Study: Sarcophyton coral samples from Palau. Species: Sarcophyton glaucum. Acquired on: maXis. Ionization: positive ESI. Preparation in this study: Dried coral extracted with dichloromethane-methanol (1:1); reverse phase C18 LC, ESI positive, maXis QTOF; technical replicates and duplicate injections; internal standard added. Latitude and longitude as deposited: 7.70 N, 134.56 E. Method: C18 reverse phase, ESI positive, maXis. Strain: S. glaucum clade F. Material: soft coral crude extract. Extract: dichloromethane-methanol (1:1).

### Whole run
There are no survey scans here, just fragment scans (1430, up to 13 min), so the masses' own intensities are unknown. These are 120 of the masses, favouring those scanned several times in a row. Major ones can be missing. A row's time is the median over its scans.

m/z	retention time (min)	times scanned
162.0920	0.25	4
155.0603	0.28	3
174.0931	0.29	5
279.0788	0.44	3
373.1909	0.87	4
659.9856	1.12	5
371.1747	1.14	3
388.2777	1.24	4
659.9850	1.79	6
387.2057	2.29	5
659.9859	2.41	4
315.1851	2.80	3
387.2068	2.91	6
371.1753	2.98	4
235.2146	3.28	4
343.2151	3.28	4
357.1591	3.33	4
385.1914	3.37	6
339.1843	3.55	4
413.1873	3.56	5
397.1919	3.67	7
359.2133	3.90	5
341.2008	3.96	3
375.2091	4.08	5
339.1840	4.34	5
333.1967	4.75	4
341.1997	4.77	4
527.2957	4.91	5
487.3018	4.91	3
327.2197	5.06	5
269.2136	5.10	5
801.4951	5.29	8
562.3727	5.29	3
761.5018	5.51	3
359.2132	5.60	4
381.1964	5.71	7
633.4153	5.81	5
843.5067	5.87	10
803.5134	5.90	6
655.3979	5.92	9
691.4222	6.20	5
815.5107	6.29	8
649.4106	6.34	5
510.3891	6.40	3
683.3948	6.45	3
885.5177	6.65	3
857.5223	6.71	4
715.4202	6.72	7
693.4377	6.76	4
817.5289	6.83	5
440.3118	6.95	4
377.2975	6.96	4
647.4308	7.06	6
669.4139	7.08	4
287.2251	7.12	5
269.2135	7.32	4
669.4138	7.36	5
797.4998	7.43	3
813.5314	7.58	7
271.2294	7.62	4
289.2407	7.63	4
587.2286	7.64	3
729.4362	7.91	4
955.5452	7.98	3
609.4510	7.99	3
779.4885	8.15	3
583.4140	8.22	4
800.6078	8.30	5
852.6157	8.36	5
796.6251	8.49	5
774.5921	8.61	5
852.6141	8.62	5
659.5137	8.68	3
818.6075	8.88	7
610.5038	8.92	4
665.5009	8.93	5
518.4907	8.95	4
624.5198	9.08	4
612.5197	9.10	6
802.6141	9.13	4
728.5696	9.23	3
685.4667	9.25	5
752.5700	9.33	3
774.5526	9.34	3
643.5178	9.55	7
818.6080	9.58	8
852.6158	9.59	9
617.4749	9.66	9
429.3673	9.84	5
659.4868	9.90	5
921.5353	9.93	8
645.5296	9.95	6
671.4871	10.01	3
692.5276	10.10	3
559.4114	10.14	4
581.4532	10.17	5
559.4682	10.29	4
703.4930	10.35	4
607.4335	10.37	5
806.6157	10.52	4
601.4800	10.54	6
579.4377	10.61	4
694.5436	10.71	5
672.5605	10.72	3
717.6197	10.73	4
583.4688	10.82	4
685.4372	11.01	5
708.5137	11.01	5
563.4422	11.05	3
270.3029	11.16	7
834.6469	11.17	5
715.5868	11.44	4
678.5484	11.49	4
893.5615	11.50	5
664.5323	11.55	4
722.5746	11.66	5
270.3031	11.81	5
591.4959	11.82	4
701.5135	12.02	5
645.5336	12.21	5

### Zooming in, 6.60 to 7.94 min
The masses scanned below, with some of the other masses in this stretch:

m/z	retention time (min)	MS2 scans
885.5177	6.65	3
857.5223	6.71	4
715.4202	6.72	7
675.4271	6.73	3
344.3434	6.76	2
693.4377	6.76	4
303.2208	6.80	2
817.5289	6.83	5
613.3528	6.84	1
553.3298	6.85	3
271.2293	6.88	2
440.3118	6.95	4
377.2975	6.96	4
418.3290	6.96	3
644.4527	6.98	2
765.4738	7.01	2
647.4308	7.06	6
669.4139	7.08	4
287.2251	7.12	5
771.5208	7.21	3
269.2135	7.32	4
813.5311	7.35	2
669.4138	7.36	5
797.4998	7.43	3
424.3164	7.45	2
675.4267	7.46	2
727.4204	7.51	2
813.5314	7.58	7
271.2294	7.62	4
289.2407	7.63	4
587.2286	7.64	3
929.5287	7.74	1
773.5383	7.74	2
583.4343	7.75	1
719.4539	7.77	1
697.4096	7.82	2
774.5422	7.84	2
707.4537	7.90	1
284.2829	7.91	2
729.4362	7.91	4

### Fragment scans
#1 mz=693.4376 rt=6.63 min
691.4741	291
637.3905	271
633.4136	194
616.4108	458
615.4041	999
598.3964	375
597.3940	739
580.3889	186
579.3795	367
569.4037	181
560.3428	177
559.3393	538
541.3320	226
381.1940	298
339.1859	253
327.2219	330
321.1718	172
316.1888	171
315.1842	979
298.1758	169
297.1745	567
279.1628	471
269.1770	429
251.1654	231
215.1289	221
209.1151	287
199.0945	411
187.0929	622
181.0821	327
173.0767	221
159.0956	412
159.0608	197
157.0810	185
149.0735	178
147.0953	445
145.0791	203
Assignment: Best ion formula, uncertain: C42H61O8+. This scan alone may not settle the call. Much of the strong signal is not assigned to this ion.

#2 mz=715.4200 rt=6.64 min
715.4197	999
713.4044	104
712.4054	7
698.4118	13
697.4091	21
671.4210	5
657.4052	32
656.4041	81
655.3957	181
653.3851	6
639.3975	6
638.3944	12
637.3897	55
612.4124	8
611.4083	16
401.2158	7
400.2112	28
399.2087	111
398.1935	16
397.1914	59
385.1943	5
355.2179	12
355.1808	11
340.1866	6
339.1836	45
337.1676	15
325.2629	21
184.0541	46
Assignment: Best ion formula, uncertain: C42H60NaO8+. Another ion of the same compound would help confirm this.

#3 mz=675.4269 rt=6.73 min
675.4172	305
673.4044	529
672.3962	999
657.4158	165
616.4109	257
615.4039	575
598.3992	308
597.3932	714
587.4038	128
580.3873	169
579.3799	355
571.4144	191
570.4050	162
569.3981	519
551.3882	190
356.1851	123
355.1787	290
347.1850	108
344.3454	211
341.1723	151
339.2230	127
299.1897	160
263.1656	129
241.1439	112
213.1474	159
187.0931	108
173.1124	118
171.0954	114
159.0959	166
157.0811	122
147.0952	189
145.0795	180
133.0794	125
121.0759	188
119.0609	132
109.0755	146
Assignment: Best ion formula, uncertain: C42H59O7+. This scan alone may not settle the call.

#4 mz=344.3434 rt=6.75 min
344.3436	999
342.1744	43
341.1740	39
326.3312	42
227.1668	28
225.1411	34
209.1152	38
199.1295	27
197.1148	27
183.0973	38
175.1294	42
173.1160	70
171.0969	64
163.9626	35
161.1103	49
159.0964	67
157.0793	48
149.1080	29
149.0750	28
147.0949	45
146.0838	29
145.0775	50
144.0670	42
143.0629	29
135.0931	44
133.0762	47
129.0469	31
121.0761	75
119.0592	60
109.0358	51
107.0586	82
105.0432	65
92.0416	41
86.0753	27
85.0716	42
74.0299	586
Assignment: Fragments with one fitting formula: 121.0761 C7H9N2+.

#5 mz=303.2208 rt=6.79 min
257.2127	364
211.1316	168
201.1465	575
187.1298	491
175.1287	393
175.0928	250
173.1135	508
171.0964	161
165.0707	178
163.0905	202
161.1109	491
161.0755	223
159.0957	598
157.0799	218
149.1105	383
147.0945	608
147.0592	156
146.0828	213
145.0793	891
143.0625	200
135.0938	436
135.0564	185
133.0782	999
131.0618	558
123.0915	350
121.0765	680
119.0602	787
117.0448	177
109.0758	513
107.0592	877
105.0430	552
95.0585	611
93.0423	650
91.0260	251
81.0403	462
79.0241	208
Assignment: Unknown.

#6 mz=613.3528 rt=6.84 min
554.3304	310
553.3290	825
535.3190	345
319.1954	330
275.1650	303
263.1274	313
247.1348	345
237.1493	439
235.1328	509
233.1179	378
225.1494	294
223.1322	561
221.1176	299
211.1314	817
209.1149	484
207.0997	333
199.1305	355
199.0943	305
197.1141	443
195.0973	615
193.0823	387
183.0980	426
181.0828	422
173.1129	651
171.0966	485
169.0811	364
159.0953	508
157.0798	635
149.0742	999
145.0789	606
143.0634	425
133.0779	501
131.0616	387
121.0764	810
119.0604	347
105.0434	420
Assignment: Precursor loses C2H4O2 to 553.3290. Fragments with one fitting formula: 121.0764 C7H9N2+, 119.0604 C7H7N2+.

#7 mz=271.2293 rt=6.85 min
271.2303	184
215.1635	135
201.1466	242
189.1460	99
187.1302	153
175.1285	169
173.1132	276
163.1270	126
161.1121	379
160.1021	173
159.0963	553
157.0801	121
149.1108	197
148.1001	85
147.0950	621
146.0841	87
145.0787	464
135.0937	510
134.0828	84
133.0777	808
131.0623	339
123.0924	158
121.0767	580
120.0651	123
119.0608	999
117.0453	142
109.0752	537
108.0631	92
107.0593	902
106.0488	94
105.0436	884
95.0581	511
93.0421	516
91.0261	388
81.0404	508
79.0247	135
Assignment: Unknown.

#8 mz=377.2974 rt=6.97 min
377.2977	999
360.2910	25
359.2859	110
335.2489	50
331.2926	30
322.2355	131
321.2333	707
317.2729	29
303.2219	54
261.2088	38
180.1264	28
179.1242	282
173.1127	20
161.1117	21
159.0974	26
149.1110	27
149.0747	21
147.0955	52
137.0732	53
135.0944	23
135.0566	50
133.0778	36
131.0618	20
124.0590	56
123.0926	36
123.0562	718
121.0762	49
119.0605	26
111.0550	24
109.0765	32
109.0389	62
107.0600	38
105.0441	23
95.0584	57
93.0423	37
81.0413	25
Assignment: Precursor loses H2O to 359.2859, C4H8 to 321.2333. Fragments with one fitting formula: 121.0762 C7H9N2+, 107.0600 C6H7N2+.

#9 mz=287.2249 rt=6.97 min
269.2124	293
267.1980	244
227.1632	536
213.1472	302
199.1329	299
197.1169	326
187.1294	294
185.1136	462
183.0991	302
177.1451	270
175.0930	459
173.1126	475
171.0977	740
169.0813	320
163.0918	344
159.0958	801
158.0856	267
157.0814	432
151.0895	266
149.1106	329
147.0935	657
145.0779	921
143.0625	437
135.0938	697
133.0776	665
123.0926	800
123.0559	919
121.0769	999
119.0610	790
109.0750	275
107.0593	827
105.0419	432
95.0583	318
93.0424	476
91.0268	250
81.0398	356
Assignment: Fragments with one fitting formula: 119.0610 C7H7N2+.

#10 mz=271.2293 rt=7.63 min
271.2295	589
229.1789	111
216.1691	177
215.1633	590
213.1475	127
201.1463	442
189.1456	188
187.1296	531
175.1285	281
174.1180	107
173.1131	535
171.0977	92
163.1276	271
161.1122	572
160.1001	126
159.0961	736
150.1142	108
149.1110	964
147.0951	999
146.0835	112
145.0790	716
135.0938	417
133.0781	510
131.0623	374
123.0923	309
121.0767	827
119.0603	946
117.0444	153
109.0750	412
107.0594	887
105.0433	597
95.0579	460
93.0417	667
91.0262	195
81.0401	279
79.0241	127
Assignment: Not annotated.

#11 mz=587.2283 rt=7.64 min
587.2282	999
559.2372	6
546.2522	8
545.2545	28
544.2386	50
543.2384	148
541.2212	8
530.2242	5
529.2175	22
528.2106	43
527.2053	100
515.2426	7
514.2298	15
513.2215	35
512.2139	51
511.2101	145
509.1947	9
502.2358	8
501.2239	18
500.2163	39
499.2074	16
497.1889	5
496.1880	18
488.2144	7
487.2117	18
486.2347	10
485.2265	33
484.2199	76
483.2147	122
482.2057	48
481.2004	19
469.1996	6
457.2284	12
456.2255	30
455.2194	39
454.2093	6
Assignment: Precursor loses CO2 to 543.2384, C2H4O2 to 527.2053. Ranked ion formulas (unconfirmed): C26H39N2O11S+, score 0.44.

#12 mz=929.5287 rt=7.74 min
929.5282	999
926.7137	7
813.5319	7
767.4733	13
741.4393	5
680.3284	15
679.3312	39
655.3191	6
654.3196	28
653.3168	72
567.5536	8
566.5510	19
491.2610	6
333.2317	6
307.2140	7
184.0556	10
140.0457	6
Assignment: Precursor loses C6H10O5 to 767.4733. Fragments with one fitting formula: 140.0457 C5H6N3O2+.

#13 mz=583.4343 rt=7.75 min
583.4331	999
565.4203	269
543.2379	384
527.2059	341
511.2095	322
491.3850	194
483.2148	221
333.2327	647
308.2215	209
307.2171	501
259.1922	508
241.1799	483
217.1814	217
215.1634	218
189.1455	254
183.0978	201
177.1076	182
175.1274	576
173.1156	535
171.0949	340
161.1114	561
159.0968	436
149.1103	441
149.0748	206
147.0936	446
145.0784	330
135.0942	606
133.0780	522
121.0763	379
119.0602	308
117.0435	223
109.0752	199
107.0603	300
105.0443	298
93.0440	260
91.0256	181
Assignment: Fragments with one fitting formula: 121.0763 C7H9N2+, 119.0602 C7H7N2+, 107.0603 C6H7N2+, 105.0443 C6H5N2+.

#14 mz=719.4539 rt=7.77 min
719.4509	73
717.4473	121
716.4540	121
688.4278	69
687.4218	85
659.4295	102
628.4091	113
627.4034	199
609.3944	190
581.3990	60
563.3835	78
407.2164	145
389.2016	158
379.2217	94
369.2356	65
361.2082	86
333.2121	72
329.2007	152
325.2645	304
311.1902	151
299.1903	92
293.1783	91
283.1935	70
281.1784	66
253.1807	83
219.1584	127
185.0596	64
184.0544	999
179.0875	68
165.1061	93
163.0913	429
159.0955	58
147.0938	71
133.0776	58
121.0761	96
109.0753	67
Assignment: Fragments with one fitting formula: 121.0761 C7H9N2+.

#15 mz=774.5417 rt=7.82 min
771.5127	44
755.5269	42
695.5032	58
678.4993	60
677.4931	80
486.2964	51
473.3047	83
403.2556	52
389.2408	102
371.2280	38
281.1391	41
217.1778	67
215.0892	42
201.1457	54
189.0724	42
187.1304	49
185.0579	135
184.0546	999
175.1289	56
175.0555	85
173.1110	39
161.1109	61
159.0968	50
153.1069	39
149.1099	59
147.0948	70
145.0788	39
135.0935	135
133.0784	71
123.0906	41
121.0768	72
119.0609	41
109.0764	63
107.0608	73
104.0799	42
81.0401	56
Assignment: Best ion formula, uncertain: C43H78NNaO7P+. Another ion of the same compound would help confirm this.

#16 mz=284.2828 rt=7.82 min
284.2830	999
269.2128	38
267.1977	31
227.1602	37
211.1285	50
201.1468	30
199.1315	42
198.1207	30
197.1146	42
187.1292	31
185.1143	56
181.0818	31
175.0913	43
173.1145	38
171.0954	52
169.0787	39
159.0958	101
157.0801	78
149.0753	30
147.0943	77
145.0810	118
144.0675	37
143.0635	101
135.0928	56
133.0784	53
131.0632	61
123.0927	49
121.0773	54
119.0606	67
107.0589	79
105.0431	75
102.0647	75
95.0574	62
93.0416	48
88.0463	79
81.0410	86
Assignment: No annotation.

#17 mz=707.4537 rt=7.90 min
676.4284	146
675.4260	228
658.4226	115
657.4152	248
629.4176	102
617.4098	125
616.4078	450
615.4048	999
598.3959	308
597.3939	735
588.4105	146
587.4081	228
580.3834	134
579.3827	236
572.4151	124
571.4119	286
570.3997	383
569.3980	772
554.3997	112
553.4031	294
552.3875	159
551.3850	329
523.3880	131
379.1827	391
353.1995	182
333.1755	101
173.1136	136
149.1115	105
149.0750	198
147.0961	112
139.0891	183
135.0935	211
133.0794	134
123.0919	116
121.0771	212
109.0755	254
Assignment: Precursor loses CH4O to 675.4260. Fragments with one fitting formula: 123.0919 C7H11N2+, 109.0755 C6H9N2+.

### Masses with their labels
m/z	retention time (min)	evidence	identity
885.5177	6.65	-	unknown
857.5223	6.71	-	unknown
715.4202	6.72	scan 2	tentatively C42H60NaO8+
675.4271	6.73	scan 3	tentatively C42H59O7+
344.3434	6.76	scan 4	unknown
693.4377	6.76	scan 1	tentatively C42H61O8+ (the spectrum may be mixed)
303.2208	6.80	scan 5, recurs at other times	unknown (perhaps background, or a peak's tail)
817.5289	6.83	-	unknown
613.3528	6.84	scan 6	unknown
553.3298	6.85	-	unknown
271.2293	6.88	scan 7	unknown
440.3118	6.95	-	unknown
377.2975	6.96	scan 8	unknown
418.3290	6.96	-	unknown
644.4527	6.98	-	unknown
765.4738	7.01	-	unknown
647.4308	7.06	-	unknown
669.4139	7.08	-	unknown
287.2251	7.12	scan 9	unknown
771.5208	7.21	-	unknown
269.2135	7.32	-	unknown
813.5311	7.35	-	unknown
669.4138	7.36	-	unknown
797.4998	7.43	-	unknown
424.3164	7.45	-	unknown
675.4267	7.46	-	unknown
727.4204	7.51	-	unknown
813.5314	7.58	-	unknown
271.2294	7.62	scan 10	unknown
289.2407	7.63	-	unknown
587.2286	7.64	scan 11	unknown
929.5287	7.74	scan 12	unknown
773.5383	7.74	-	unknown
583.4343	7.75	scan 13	unknown
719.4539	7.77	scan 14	unknown
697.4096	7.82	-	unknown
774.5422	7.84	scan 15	tentatively C43H78NNaO7P+
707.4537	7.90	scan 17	unknown
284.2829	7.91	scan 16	unknown
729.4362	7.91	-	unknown